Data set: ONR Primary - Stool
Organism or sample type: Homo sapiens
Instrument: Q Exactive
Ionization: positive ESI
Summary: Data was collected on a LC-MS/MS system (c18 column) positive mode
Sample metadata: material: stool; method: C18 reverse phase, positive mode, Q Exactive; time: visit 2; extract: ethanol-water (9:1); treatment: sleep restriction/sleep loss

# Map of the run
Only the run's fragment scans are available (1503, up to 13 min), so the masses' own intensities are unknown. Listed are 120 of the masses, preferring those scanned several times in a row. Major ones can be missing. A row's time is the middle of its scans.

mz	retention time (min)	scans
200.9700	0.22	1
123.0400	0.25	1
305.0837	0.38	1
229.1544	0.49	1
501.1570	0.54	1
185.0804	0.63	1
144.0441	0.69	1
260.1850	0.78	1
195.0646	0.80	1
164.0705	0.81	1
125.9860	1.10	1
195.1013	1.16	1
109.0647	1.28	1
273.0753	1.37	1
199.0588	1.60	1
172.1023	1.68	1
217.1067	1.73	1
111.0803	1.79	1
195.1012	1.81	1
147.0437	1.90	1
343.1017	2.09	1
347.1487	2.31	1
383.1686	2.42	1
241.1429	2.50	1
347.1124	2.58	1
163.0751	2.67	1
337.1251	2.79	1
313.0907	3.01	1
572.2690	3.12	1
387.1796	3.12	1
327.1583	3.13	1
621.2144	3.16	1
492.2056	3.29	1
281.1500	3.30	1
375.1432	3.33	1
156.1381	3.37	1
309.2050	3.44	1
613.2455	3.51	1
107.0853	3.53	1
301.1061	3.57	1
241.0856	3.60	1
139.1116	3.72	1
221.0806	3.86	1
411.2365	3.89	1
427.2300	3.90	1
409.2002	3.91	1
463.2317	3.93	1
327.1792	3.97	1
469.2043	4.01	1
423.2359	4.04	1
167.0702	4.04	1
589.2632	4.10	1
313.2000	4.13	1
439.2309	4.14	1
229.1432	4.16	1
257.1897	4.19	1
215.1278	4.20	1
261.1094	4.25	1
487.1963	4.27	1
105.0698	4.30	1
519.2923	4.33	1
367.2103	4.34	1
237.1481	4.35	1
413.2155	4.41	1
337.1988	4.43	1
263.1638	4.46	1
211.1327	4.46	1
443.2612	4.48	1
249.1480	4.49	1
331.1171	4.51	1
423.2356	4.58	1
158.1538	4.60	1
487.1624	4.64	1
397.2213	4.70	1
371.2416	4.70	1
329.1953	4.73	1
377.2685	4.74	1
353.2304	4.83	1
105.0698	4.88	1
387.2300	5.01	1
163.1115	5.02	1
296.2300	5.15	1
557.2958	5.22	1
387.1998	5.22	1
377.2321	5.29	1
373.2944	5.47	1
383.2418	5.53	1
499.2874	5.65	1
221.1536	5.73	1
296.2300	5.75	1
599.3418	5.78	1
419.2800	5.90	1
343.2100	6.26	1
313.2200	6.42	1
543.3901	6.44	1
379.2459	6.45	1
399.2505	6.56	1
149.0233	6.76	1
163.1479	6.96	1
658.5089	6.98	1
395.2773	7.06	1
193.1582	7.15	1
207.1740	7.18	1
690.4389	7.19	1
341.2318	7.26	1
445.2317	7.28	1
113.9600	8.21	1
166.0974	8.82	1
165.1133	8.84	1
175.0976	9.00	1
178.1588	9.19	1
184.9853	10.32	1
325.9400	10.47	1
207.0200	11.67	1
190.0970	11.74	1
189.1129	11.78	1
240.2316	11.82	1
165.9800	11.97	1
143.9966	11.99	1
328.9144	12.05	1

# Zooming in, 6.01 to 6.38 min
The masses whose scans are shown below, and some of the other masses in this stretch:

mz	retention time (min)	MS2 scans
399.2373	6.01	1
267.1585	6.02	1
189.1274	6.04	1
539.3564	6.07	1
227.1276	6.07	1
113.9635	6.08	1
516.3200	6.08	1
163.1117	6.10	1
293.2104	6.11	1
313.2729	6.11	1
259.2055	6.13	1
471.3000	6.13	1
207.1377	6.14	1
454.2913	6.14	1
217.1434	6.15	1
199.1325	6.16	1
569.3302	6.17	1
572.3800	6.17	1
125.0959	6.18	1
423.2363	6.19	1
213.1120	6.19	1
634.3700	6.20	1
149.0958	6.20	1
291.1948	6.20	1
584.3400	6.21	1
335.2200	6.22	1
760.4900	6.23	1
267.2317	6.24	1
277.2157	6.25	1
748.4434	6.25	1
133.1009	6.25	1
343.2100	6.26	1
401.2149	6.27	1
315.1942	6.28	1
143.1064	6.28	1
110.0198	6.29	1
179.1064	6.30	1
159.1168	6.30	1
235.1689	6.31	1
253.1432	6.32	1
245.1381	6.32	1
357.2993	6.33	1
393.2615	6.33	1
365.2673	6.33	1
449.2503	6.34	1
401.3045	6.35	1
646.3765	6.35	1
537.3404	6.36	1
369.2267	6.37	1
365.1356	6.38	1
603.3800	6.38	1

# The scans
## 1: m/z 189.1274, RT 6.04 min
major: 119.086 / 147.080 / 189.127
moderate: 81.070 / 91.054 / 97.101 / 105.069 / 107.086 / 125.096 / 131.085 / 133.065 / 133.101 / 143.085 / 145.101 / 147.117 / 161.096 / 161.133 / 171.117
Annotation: Composition C13H17O+; not identified further. Estimated probability 1.00.
Annotated peaks: m/z 81.070 C6H9+ (C7H8O lost); m/z 91.054 C7H7+ (C6H10O lost); m/z 97.101 C7H13+ (C6H4O lost); m/z 105.069 C8H9+ (C5H8O lost); m/z 107.086 C8H11+ (C5H6O lost); m/z 119.086 C9H11+ (C4H6O lost); m/z 125.096 C8H13O+ (C5H4 lost); m/z 131.085 C10H11+ (C3H6O lost); m/z 133.065 C9H9O+ (C4H8 lost); m/z 133.101 C10H13+ (C3H4O lost); m/z 143.085 C11H11+ (C2H6O lost); m/z 145.101 C11H13+ (C2H4O lost); m/z 147.080 C10H11O+ (C3H6 lost); m/z 147.117 C11H15+ (C2H2O lost); m/z 161.096 C11H13O+ (C2H4 lost); m/z 161.133 C12H17+ (CO lost); m/z 171.117 C13H15+ (H2O lost); m/z 189.127 precursor

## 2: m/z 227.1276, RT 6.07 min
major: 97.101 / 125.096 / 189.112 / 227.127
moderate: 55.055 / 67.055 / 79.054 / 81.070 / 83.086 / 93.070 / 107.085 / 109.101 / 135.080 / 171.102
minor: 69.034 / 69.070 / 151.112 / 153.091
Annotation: Composition C12H19O4+; not identified further. Estimated probability 1.00.
Annotated peaks: m/z 55.055 C4H7+ (C8H12O4 lost); m/z 67.055 C5H7+ (C7H12O4 lost); m/z 69.034 C4H5O+ (C8H14O3 lost); m/z 69.070 C5H9+ (C7H10O4 lost); m/z 79.054 C6H7+ (C6H12O4 lost); m/z 81.070 C6H9+ (C6H10O4 lost); m/z 83.086 C6H11+ (C6H8O4 lost); m/z 93.070 C7H9+ (C5H10O4 lost); m/z 97.101 C7H13+ (C5H6O4 lost); m/z 107.085 C8H11+ (C4H8O4 lost); m/z 109.101 C8H13+ (C4H6O4 lost); m/z 125.096 C8H13O+ (C4H6O3 lost); m/z 135.080 C9H11O+ (C3H8O3 lost); m/z 151.112 C10H15O+ (C2H4O3 lost); m/z 153.091 C9H13O2+ (C3H6O2 lost); m/z 171.102 C9H15O3+ (C3H4O lost); m/z 189.112 C9H17O4+ (C3H2 lost); m/z 227.127 precursor

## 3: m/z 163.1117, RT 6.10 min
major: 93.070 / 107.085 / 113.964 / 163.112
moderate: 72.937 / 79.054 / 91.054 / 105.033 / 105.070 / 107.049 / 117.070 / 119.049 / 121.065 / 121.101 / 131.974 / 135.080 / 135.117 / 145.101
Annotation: Composition C11H15O+; not identified further. Estimated probability 1.00.
Annotated peaks: m/z 79.054 C6H7+ (C5H8O lost); m/z 91.054 C7H7+ (C4H8O lost); m/z 93.070 C7H9+ (C4H6O lost); m/z 105.033 C7H5O+ (C4H10 lost); m/z 105.070 C8H9+ (C3H6O lost); m/z 107.049 C7H7O+ (C4H8 lost); m/z 107.085 C8H11+ (C3H4O lost); m/z 117.070 C9H9+ (C2H6O lost); m/z 119.049 C8H7O+ (C3H8 lost); m/z 121.065 C8H9O+ (C3H6 lost); m/z 121.101 C9H13+ (C2H2O lost); m/z 135.080 C9H11O+ (C2H4 lost); m/z 135.117 C10H15+ (CO lost); m/z 145.101 C11H13+ (H2O lost); m/z 163.112 precursor

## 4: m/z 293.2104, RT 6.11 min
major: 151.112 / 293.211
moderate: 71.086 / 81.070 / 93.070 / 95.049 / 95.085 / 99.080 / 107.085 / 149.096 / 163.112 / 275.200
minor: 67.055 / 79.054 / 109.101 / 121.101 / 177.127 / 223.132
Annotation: Composition C18H29O3+; not identified further. Estimated probability 1.00.
Annotated peaks: m/z 67.055 C5H7+; m/z 71.086 C5H11+; m/z 79.054 C6H7+; m/z 81.070 C6H9+; m/z 93.070 C7H9+; m/z 95.049 C6H7O+ (C12H22O2 lost); m/z 95.085 C7H11+ (C11H18O3 lost); m/z 99.080 C6H11O+ (C12H18O2 lost); m/z 107.085 C8H11+ (C10H18O3 lost); m/z 109.101 C8H13+ (C10H16O3 lost); m/z 121.101 C9H13+ (C9H16O3 lost); m/z 149.096 C10H13O+ (C8H16O2 lost); m/z 151.112 C10H15O+ (C8H14O2 lost); m/z 163.112 C11H15O+ (C7H14O2 lost); m/z 177.127 C12H17O+ (C6H12O2 lost); m/z 223.132 C13H19O3+ (C5H10 lost); m/z 275.200 C18H27O2+ (H2O lost); m/z 293.211 precursor

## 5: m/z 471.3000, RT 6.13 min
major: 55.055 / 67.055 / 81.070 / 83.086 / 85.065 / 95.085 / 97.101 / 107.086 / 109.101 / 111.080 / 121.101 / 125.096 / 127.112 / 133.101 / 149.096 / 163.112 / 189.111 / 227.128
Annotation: By mass alone: 163.112 C11H15O+, 149.096 C10H13O+, 133.101 C10H13+, 127.112 C8H15O+, 125.096 C8H13O+, 121.101 C9H13+, 111.080 C7H11O+, 109.101 C8H13+, 107.086 C8H11+, 97.101 C7H13+, 95.085 C7H11+, 85.065 C5H9O+, 83.086 C6H11+, 81.070 C6H9+, 67.055 C5H7+, 55.055 C4H7+. Formula candidates: C31H39N2O2+ 0.49. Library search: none.

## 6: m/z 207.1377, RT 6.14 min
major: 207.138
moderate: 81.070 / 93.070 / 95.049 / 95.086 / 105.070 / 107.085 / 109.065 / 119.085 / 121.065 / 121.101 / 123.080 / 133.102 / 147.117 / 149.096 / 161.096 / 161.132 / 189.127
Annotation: C13H19O2+; most likely C13H18O2 as [M+H]+. No structure assigned. Estimated probability 0.78.
Structure candidates for C13H18O2 [M+H]+, most likely first: 4-Oxo-b-ionone, CC(=O)C=CC1=C(C)C(=O)CCC1(C)C 0.07; CC1=CCC2(O1)C(C)=CC(=O)CC2(C)C 0.06; 3,5,5-trimethyl-4-[(E)-3-oxobut-1-enyl]cyclohex-3-en-1-one, CC(=O)C=CC1=C(C)CC(=O)CC1(C)C 0.05; other 0.82
Annotated peaks: m/z 81.070 C6H9+ (C7H10O2 lost); m/z 93.070 C7H9+ (C6H10O2 lost); m/z 95.049 C6H7O+ (C7H12O lost); m/z 95.086 C7H11+ (C6H8O2 lost); m/z 105.070 C8H9+ (C5H10O2 lost); m/z 107.085 C8H11+ (C5H8O2 lost); m/z 109.065 C7H9O+ (C6H10O lost); m/z 119.085 C9H11+ (C4H8O2 lost); m/z 121.065 C8H9O+ (C5H10O lost); m/z 121.101 C9H13+ (C4H6O2 lost); m/z 123.080 C8H11O+ (C5H8O lost); m/z 133.102 C10H13+ (C3H6O2 lost); m/z 147.117 C11H15+ (C2H4O2 lost); m/z 149.096 C10H13O+ (C3H6O lost); m/z 161.096 C11H13O+ (C2H6O lost); m/z 161.132 C12H17+ (CH2O2 lost); m/z 189.127 C13H17O+ (H2O lost); m/z 207.138 precursor

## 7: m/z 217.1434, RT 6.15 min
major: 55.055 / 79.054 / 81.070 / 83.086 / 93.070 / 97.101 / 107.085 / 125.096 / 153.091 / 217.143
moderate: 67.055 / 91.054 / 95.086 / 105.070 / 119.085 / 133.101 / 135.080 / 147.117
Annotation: Tentatively the lipid MG 8:0;O (C11H22O5, [M+H-H2O]+). Estimated probability 0.68.
Annotated peaks: m/z 55.055 C4H7+ (C7H14O4 lost); m/z 67.055 C5H7+ (C6H14O4 lost); m/z 79.054 C6H7+; m/z 81.070 C6H9+ (C5H12O4 lost); m/z 83.086 C6H11+ (C5H10O4 lost); m/z 91.054 C7H7+; m/z 93.070 C7H9+; m/z 95.086 C7H11+ (C4H10O4 lost); m/z 97.101 C7H13+ (C4H8O4 lost); m/z 105.070 C8H9+; m/z 107.085 C8H11+; m/z 119.085 C9H11+; m/z 125.096 C8H13O+ (C3H8O3 lost); m/z 133.101 C10H13+; m/z 135.080 C9H11O+; m/z 153.091 C9H13O2+; m/z 217.143 precursor

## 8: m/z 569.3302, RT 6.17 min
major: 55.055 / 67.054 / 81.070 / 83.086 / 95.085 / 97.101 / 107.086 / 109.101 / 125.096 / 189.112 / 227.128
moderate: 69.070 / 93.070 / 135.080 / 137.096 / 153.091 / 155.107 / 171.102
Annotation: Formula candidates: C30H49O10+ 0.73. Assuming C30H49O10+: fragments: 227.128 C12H19O4+, 189.112 C9H17O4+, 171.102 C9H15O3+, 155.107 C9H15O2+, 153.091 C9H13O2+, 137.096 C9H13O+, 135.080 C9H11O+, 125.096 C8H13O+, 109.101 C8H13+, 107.086 C8H11+, 97.101 C7H13+, 95.085 C7H11+, 93.070 C7H9+, 83.086 C6H11+, 81.070 C6H9+, 69.070 C5H9+, 67.054 C5H7+, 55.055 C4H7+. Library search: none.

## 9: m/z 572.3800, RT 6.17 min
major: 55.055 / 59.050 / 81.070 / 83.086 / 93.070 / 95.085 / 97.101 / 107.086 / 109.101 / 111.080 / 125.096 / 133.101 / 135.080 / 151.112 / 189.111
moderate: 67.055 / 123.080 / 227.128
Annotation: Tentative composition C30H54NO9+. This spectrum alone may not be enough to confirm it. Estimated probability 0.65.
Annotated peaks: m/z 55.055 C4H7+; m/z 59.050 C3H7O+; m/z 67.055 C5H7+; m/z 81.070 C6H9+; m/z 83.086 C6H11+; m/z 93.070 C7H9+; m/z 95.085 C7H11+; m/z 97.101 C7H13+; m/z 107.086 C8H11+; m/z 109.101 C8H13+; m/z 111.080 C7H11O+; m/z 123.080 C8H11O+; m/z 125.096 C8H13O+; m/z 133.101 C10H13+; m/z 135.080 C9H11O+; m/z 151.112 C10H15O+; m/z 189.111 C9H17O4+; m/z 227.128 C12H19O4+

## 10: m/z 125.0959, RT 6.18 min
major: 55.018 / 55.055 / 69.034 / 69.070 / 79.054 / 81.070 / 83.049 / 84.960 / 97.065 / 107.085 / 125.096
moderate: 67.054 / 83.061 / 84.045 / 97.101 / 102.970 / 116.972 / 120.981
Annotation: Tentative composition C8H13O+. May be an in-source fragment. Estimated probability 0.89.
Annotated peaks: m/z 55.018 C3H3O+ (C5H10 lost); m/z 55.055 C4H7+ (C4H6O lost); m/z 67.054 C5H7+ (C3H6O lost); m/z 69.034 C4H5O+ (C4H8 lost); m/z 69.070 C5H9+ (C3H4O lost); m/z 79.054 C6H7+ (C2H6O lost); m/z 81.070 C6H9+ (C2H4O lost); m/z 83.049 C5H7O+ (C3H6 lost); m/z 97.065 C6H9O+ (C2H4 lost); m/z 97.101 C7H13+ (CO lost); m/z 107.085 C8H11+ (H2O lost); m/z 125.096 precursor

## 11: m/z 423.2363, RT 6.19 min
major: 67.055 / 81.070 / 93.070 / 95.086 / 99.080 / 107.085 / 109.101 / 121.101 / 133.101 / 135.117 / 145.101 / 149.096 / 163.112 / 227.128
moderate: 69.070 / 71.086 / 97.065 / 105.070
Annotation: Formula candidates: C23H35O7+ 0.77. Top candidate: [M+H]+ of C23H34O7. Assuming C23H35O7+: assigned product ions: 227.128 C12H19O4+, 163.112 C11H15O+, 149.096 C10H13O+, 145.101 C11H13+, 135.117 C10H15+, 133.101 C10H13+, 121.101 C9H13+, 109.101 C8H13+, 107.085 C8H11+, 105.070 C8H9+, 99.080 C6H11O+, 97.065 C6H9O+, 95.086 C7H11+, 93.070 C7H9+, 81.070 C6H9+, 71.086 C5H11+, 69.070 C5H9+, 67.055 C5H7+. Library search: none.

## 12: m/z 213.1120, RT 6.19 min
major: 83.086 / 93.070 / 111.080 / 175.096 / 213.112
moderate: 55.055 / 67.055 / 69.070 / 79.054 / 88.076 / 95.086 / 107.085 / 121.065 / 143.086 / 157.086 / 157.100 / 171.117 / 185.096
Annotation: C11H17O4+; most likely C11H16O4 as [M+H]+. No structure assigned. Estimated probability 0.75.
Structure candidates, most likely first: 8-oxo-8-prop-2-ynoxyoctanoic acid, C#CCOC(=O)CCCCCCC(=O)O as [M+H]+ 0.29; 8-(oxiran-2-ylmethoxy)-8-oxooctanoic acid, O=C(O)CCCCCCC(=O)OCC1CO1 as [M+H-H2O]+ 0.07; other 0.64
Annotated peaks: m/z 55.055 C4H7+ (C7H10O4 lost); m/z 67.055 C5H7+ (C6H10O4 lost); m/z 69.070 C5H9+ (C6H8O4 lost); m/z 79.054 C6H7+ (C5H10O4 lost); m/z 83.086 C6H11+ (C5H6O4 lost); m/z 93.070 C7H9+ (C4H8O4 lost); m/z 95.086 C7H11+ (C4H6O4 lost); m/z 107.085 C8H11+ (C3H6O4 lost); m/z 111.080 C7H11O+ (C4H6O3 lost); m/z 121.065 C8H9O+ (C3H8O3 lost); m/z 157.086 C8H13O3+ (C3H4O lost); m/z 175.096 C8H15O4+ (C3H2 lost); m/z 213.112 precursor

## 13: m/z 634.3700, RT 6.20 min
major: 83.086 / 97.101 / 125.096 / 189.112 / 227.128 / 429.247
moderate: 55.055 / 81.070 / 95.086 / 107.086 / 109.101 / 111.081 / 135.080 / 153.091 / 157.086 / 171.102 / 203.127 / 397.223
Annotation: By mass alone: 171.102 C9H15O3+, 157.086 C8H13O3+, 153.091 C9H13O2+, 135.080 C9H11O+, 125.096 C8H13O+, 111.081 C7H11O+, 109.101 C8H13+, 107.086 C8H11+, 97.101 C7H13+, 95.086 C7H11+, 83.086 C6H11+, 81.070 C6H9+, 55.055 C4H7+. Formula candidates: C31H57NO10P+ 0.41. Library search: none.

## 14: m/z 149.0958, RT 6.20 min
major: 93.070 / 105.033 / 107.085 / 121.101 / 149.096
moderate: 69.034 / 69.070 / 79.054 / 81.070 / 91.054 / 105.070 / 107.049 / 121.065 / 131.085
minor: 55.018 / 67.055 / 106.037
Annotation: Composition C10H13O+; not identified further. Estimated probability 1.00.
Annotated peaks: m/z 55.018 C3H3O+ (C7H10 lost); m/z 67.055 C5H7+ (C5H6O lost); m/z 69.034 C4H5O+ (C6H8 lost); m/z 69.070 C5H9+ (C5H4O lost); m/z 79.054 C6H7+ (C4H6O lost); m/z 81.070 C6H9+ (C4H4O lost); m/z 91.054 C7H7+ (C3H6O lost); m/z 93.070 C7H9+ (C3H4O lost); m/z 105.033 C7H5O+ (C3H8 lost); m/z 105.070 C8H9+ (C2H4O lost); m/z 107.049 C7H7O+ (C3H6 lost); m/z 107.085 C8H11+ (C2H2O lost); m/z 121.065 C8H9O+ (C2H4 lost); m/z 121.101 C9H13+ (CO lost); m/z 131.085 C10H11+ (H2O lost); m/z 149.096 precursor

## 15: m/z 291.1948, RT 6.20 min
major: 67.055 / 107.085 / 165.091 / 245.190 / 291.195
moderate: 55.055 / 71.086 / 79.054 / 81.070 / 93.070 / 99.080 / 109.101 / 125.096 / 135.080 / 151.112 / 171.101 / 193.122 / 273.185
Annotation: Composition C18H27O3+; not identified further. Estimated probability 1.00.
Annotated peaks: m/z 55.055 C4H7+; m/z 67.055 C5H7+; m/z 71.086 C5H11+; m/z 79.054 C6H7+; m/z 81.070 C6H9+; m/z 93.070 C7H9+ (C11H18O3 lost); m/z 99.080 C6H11O+ (C12H16O2 lost); m/z 107.085 C8H11+ (C10H16O3 lost); m/z 109.101 C8H13+ (C10H14O3 lost); m/z 125.096 C8H13O+ (C10H14O2 lost); m/z 135.080 C9H11O+ (C9H16O2 lost); m/z 151.112 C10H15O+ (C8H12O2 lost); m/z 165.091 C10H13O2+ (C8H14O lost); m/z 171.101 C9H15O3+ (C9H12 lost); m/z 193.122 C12H17O2+ (C6H10O lost); m/z 245.190 C17H25O+ (CH2O2 lost); m/z 273.185 C18H25O2+ (H2O lost); m/z 291.195 precursor

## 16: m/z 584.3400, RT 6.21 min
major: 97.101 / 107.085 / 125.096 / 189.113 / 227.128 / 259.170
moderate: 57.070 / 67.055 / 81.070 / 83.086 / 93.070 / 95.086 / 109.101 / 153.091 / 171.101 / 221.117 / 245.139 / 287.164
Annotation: C30H50NO10+; most likely C30H46O10 as [M+NH4]+. No structure assigned. This scan alone may not settle the call. Estimated probability 0.71.
Annotated peaks: m/z 57.070 C4H9+; m/z 67.055 C5H7+; m/z 81.070 C6H9+; m/z 83.086 C6H11+; m/z 93.070 C7H9+; m/z 95.086 C7H11+; m/z 97.101 C7H13+; m/z 107.085 C8H11+; m/z 109.101 C8H13+; m/z 125.096 C8H13O+; m/z 153.091 C9H13O2+; m/z 171.101 C9H15O3+; m/z 189.113 C9H17O4+; m/z 221.117 C13H17O3+; m/z 227.128 C12H19O4+; m/z 245.139 C12H21O5+; m/z 259.170 C17H23O2+; m/z 287.164 C18H23O3+

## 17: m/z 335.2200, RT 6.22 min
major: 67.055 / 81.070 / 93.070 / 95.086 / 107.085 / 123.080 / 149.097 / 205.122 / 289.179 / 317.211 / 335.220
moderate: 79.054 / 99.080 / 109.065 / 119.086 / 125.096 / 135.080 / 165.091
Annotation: Composition C20H31O4+; not identified further. This scan alone may not settle the call. Estimated probability 0.95.
Annotated peaks: m/z 67.055 C5H7+; m/z 79.054 C6H7+; m/z 81.070 C6H9+; m/z 93.070 C7H9+; m/z 95.086 C7H11+; m/z 99.080 C6H11O+; m/z 107.085 C8H11+; m/z 109.065 C7H9O+; m/z 119.086 C9H11+; m/z 123.080 C8H11O+; m/z 125.096 C8H13O+; m/z 135.080 C9H11O+; m/z 149.097 C10H13O+ (C10H18O3 lost); m/z 165.091 C10H13O2+ (C10H18O2 lost); m/z 205.122 C13H17O2+ (C7H14O2 lost); m/z 289.179 C18H25O3+ (C2H6O lost); m/z 317.211 C20H29O3+ (H2O lost); m/z 335.220 precursor

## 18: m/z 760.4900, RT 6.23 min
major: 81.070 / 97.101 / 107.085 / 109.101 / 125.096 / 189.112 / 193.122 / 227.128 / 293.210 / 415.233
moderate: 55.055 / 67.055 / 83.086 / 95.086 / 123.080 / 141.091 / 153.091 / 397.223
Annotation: By mass alone: 153.091 C9H13O2+, 141.091 C8H13O2+, 125.096 C8H13O+, 123.080 C8H11O+, 109.101 C8H13+, 107.085 C8H11+, 97.101 C7H13+, 95.086 C7H11+, 83.086 C6H11+, 81.070 C6H9+, 67.055 C5H7+, 55.055 C4H7+. No confident formula. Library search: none.

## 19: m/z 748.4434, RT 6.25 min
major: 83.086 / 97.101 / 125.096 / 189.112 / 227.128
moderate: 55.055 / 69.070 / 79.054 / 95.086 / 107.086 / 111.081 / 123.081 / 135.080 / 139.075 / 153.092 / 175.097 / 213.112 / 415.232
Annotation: By mass alone: 135.080 C9H11O+, 125.096 C8H13O+, 123.081 C8H11O+, 111.081 C7H11O+, 107.086 C8H11+, 97.101 C7H13+, 95.086 C7H11+, 83.086 C6H11+, 79.054 C6H7+, 69.070 C5H9+, 55.055 C4H7+. No confident formula. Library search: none.

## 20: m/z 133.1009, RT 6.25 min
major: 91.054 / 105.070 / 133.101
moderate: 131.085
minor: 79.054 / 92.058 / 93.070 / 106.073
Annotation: Composition C10H13+; not identified further. Estimated probability 1.00.
Annotated peaks: m/z 79.054 C6H7+ (C4H6 lost); m/z 91.054 C7H7+ (C3H6 lost); m/z 93.070 C7H9+ (C3H4 lost); m/z 105.070 C8H9+ (C2H4 lost); m/z 133.101 precursor

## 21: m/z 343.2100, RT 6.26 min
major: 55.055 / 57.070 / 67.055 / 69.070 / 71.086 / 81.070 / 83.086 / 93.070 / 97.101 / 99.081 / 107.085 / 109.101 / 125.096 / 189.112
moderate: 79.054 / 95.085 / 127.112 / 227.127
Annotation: Tentative composition C18H31O6+. Another ion of the same compound would help confirm this. Estimated probability 0.88.
Annotated peaks: m/z 55.055 C4H7+; m/z 57.070 C4H9+; m/z 67.055 C5H7+; m/z 69.070 C5H9+; m/z 71.086 C5H11+; m/z 79.054 C6H7+; m/z 81.070 C6H9+; m/z 83.086 C6H11+; m/z 93.070 C7H9+; m/z 95.085 C7H11+; m/z 97.101 C7H13+; m/z 99.081 C6H11O+; m/z 107.085 C8H11+; m/z 109.101 C8H13+; m/z 125.096 C8H13O+; m/z 127.112 C8H15O+; m/z 189.112 C9H17O4+ (C9H14O2 lost); m/z 227.127 C12H19O4+ (C6H12O2 lost)

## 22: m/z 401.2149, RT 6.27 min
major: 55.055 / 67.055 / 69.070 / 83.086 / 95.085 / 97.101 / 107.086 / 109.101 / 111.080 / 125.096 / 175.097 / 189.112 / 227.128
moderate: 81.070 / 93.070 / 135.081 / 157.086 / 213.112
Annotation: Tentative composition C20H33O8+. Estimated probability 0.70.
Annotated peaks: m/z 55.055 C4H7+; m/z 67.055 C5H7+; m/z 69.070 C5H9+; m/z 81.070 C6H9+; m/z 83.086 C6H11+; m/z 93.070 C7H9+; m/z 95.085 C7H11+; m/z 97.101 C7H13+; m/z 107.086 C8H11+; m/z 109.101 C8H13+; m/z 111.080 C7H11O+; m/z 125.096 C8H13O+; m/z 135.081 C9H11O+; m/z 157.086 C8H13O3+; m/z 175.097 C8H15O4+; m/z 189.112 C9H17O4+; m/z 213.112 C11H17O4+ (C9H16O4 lost); m/z 227.128 C12H19O4+ (C8H14O4 lost)

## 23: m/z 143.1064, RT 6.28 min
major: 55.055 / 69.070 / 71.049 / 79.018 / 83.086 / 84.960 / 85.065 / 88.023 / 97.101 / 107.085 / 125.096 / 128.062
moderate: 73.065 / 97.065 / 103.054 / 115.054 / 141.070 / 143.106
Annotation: Composition C8H15O2+; not identified further. Estimated probability 1.00.
Annotated peaks: m/z 55.055 C4H7+ (C4H8O2 lost); m/z 69.070 C5H9+ (C3H6O2 lost); m/z 71.049 C4H7O+ (C4H8O lost); m/z 73.065 C4H9O+ (C4H6O lost); m/z 83.086 C6H11+ (C2H4O2 lost); m/z 85.065 C5H9O+ (C3H6O lost); m/z 97.065 C6H9O+ (C2H6O lost); m/z 97.101 C7H13+ (CH2O2 lost); m/z 107.085 C8H11+ (2 H2O lost); m/z 125.096 C8H13O+ (H2O lost); m/z 143.106 precursor

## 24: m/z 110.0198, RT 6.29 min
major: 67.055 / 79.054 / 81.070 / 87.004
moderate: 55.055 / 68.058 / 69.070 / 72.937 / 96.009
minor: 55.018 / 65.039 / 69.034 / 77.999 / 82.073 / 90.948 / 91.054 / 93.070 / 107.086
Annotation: No confident formula. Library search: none.

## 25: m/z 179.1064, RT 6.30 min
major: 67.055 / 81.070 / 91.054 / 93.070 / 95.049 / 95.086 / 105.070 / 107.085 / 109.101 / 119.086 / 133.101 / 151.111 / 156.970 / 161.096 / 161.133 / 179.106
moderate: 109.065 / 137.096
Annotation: Composition C11H15O2+; not identified further. Estimated probability 0.99.
Annotated peaks: m/z 67.055 C5H7+ (C6H8O2 lost); m/z 81.070 C6H9+ (C5H6O2 lost); m/z 91.054 C7H7+ (C4H8O2 lost); m/z 93.070 C7H9+ (C4H6O2 lost); m/z 95.049 C6H7O+ (C5H8O lost); m/z 95.086 C7H11+ (C4H4O2 lost); m/z 105.070 C8H9+ (C3H6O2 lost); m/z 107.085 C8H11+ (C3H4O2 lost); m/z 109.065 C7H9O+ (C4H6O lost); m/z 109.101 C8H13+ (C3H2O2 lost); m/z 119.086 C9H11+ (C2H4O2 lost); m/z 133.101 C10H13+ (CH2O2 lost); m/z 137.096 C9H13O+ (C2H2O lost); m/z 151.111 C10H15O+ (CO lost); m/z 161.096 C11H13O+ (H2O lost); m/z 179.106 precursor

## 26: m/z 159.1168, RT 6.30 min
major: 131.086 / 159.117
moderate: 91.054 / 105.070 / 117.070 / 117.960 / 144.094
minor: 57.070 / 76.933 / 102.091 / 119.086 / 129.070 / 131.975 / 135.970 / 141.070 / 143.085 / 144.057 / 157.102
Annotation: Composition C12H15+; not identified further. Estimated probability 1.00.
Annotated peaks: m/z 57.070 C4H9+ (C8H6 lost); m/z 91.054 C7H7+ (C5H8 lost); m/z 105.070 C8H9+ (C4H6 lost); m/z 117.070 C9H9+ (C3H6 lost); m/z 119.086 C9H11+ (C3H4 lost); m/z 129.070 C10H9+ (C2H6 lost); m/z 131.086 C10H11+ (C2H4 lost); m/z 143.085 C11H11+ (CH4 lost); m/z 144.094 C11H12+•; m/z 159.117 precursor

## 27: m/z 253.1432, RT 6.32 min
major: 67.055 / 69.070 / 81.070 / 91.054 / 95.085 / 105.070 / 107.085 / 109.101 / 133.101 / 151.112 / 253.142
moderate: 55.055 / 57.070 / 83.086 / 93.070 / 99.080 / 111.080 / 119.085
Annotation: Composition C14H21O4+; not identified further. Estimated probability 0.98.
Annotated peaks: m/z 55.055 C4H7+ (C10H14O4 lost); m/z 57.070 C4H9+ (C10H12O4 lost); m/z 67.055 C5H7+ (C9H14O4 lost); m/z 69.070 C5H9+ (C9H12O4 lost); m/z 81.070 C6H9+ (C8H12O4 lost); m/z 83.086 C6H11+ (C8H10O4 lost); m/z 91.054 C7H7+ (C7H14O4 lost); m/z 93.070 C7H9+ (C7H12O4 lost); m/z 95.085 C7H11+ (C7H10O4 lost); m/z 99.080 C6H11O+ (C8H10O3 lost); m/z 105.070 C8H9+ (C6H12O4 lost); m/z 107.085 C8H11+ (C6H10O4 lost); m/z 109.101 C8H13+ (C6H8O4 lost); m/z 111.080 C7H11O+ (C7H10O3 lost); m/z 119.085 C9H11+ (C5H10O4 lost); m/z 133.101 C10H13+ (C4H8O4 lost); m/z 151.112 C10H15O+ (C4H6O3 lost); m/z 253.142 precursor

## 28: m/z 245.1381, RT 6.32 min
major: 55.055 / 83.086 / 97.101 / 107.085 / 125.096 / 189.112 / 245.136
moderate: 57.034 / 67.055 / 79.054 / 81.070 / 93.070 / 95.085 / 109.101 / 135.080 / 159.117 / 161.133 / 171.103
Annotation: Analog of Diethyl 2-methyl-3-oxosuccinate (CCOC(=O)C(=O)C(C)C(=O)OCC); mass difference +42.0470, +C3H6. 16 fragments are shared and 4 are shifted. Formula C12H20O5, [M+H]+. The formula is firmer than the structure.
Annotated peaks: m/z 55.055 C4H7+ (C8H14O5 lost); m/z 57.034 C3H5O+ (C9H16O4 lost); m/z 67.055 C5H7+ (C7H14O5 lost); m/z 79.054 C6H7+ (C6H14O5 lost); m/z 81.070 C6H9+ (C6H12O5 lost); m/z 83.086 C6H11+ (C6H10O5 lost); m/z 93.070 C7H9+ (C5H12O5 lost); m/z 97.101 C7H13+ (C5H8O5 lost); m/z 107.085 C8H11+ (C4H10O5 lost); m/z 109.101 C8H13+ (C4H8O5 lost); m/z 125.096 C8H13O+ (C4H8O4 lost); m/z 135.080 C9H11O+; m/z 189.112 C9H17O4+ (C3H4O lost); m/z 245.136 precursor

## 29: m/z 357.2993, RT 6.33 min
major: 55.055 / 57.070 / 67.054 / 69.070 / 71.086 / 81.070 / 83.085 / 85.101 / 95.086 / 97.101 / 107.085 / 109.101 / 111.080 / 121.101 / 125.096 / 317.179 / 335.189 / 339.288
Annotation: Composition C21H41O4+; not identified further. Estimated probability 1.00. Class: Glycerolipids.
Annotated peaks: m/z 55.055 C4H7+; m/z 57.070 C4H9+; m/z 67.054 C5H7+; m/z 69.070 C5H9+; m/z 71.086 C5H11+; m/z 81.070 C6H9+; m/z 83.085 C6H11+; m/z 85.101 C6H13+; m/z 95.086 C7H11+; m/z 97.101 C7H13+; m/z 107.085 C8H11+; m/z 109.101 C8H13+; m/z 111.080 C7H11O+; m/z 121.101 C9H13+; m/z 125.096 C8H13O+; m/z 339.288 C21H39O3+ (H2O lost)

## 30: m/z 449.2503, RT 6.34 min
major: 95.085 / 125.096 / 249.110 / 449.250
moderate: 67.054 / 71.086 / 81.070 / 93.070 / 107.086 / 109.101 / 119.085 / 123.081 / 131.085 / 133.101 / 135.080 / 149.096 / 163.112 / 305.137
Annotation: Tentative composition C23H38NaO7+. This scan alone may not settle the call. Estimated probability 0.72.
Annotated peaks: m/z 67.054 C5H7+; m/z 71.086 C5H11+; m/z 81.070 C6H9+; m/z 93.070 C7H9+; m/z 95.085 C7H11+; m/z 107.086 C8H11+; m/z 109.101 C8H13+; m/z 119.085 C9H11+; m/z 123.081 C8H11O+; m/z 125.096 C8H13O+; m/z 131.085 C10H11+; m/z 133.101 C10H13+; m/z 135.080 C9H11O+; m/z 149.096 C10H13O+; m/z 163.112 C11H15O+; m/z 249.110 C12H18NaO4+; m/z 305.137 C15H22NaO5+ (C8H16O2 lost); m/z 449.250 precursor

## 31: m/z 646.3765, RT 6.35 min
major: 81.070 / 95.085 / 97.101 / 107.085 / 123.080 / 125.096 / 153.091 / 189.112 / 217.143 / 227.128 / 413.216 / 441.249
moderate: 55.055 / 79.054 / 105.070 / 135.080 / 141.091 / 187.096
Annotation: C32H56NO12+; most likely C32H52O12 as [M+NH4]+. No structure assigned. Estimated probability 0.78.
Annotated peaks: m/z 55.055 C4H7+; m/z 79.054 C6H7+; m/z 81.070 C6H9+; m/z 95.085 C7H11+; m/z 97.101 C7H13+; m/z 105.070 C8H9+; m/z 107.085 C8H11+; m/z 123.080 C8H11O+; m/z 125.096 C8H13O+; m/z 135.080 C9H11O+; m/z 141.091 C8H13O2+; m/z 153.091 C9H13O2+; m/z 187.096 C9H15O4+; m/z 189.112 C9H17O4+; m/z 217.143 C11H21O4+; m/z 227.128 C12H19O4+; m/z 413.216 C21H33O8+; m/z 441.249 C23H37O8+

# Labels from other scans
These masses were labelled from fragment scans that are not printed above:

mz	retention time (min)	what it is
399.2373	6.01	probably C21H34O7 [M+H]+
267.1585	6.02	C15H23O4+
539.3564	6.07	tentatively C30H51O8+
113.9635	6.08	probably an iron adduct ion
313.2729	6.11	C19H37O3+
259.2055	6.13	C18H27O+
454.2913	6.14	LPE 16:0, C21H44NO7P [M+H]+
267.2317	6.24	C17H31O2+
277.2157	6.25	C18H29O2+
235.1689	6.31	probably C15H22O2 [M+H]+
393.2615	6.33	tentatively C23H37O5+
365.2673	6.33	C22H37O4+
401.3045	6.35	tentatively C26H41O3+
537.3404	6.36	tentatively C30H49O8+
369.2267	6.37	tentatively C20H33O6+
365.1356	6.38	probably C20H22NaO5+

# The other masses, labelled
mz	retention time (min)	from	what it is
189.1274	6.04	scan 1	C13H17O+
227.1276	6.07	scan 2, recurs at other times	C12H19O4+ (perhaps background, or a peak's tail)
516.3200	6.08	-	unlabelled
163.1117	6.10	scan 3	C11H15O+
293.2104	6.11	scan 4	C18H29O3+
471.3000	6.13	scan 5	unlabelled
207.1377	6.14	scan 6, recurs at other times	probably C13H18O2 [M+H]+ (perhaps background, or a peak's tail)
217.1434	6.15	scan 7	tentatively MG 8:0;O, C11H22O5 [M+H-H2O]+
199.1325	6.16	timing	probably [M+H-2H2O]+ of the molecule that gives 217.1434 (tentatively MG 8:0;O)
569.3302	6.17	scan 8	unlabelled
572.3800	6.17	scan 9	tentatively C30H54NO9+
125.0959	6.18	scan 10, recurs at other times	tentatively C8H13O+ (perhaps background, or a peak's tail)
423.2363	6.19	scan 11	unlabelled
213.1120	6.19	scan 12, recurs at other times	probably C11H16O4 [M+H]+ (perhaps background, or a peak's tail)
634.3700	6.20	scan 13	unlabelled
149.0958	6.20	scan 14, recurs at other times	C10H13O+ (perhaps background, or a peak's tail)
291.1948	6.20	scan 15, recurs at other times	C18H27O3+ (perhaps background, or a peak's tail)
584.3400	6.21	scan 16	probably C30H46O10 [M+NH4]+
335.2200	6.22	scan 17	probably C20H31O4+
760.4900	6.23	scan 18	unlabelled
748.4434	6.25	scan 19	unlabelled
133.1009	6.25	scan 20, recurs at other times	C10H13+ (perhaps background, or a peak's tail)
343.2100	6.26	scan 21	tentatively C18H31O6+
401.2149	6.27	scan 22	tentatively C20H33O8+
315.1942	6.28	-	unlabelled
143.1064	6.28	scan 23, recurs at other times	C8H15O2+ (perhaps background, or a peak's tail)
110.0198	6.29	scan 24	unlabelled
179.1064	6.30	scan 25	C11H15O2+
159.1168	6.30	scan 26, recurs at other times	C12H15+ (perhaps background, or a peak's tail)
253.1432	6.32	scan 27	C14H21O4+
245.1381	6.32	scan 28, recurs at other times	probably C12H20O5 [M+H]+ (perhaps background, or a peak's tail)
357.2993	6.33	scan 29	C21H41O4+
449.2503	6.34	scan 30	tentatively C23H38NaO7+
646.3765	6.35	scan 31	probably C32H52O12 [M+NH4]+
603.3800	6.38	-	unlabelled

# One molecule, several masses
- At 6.15 min, 2 masses probably come from one molecule, tentatively MG 8:0;O (C11H22O5): 217.1434 [M+H-H2O]+ and 199.1325 [M+H-2H2O]+.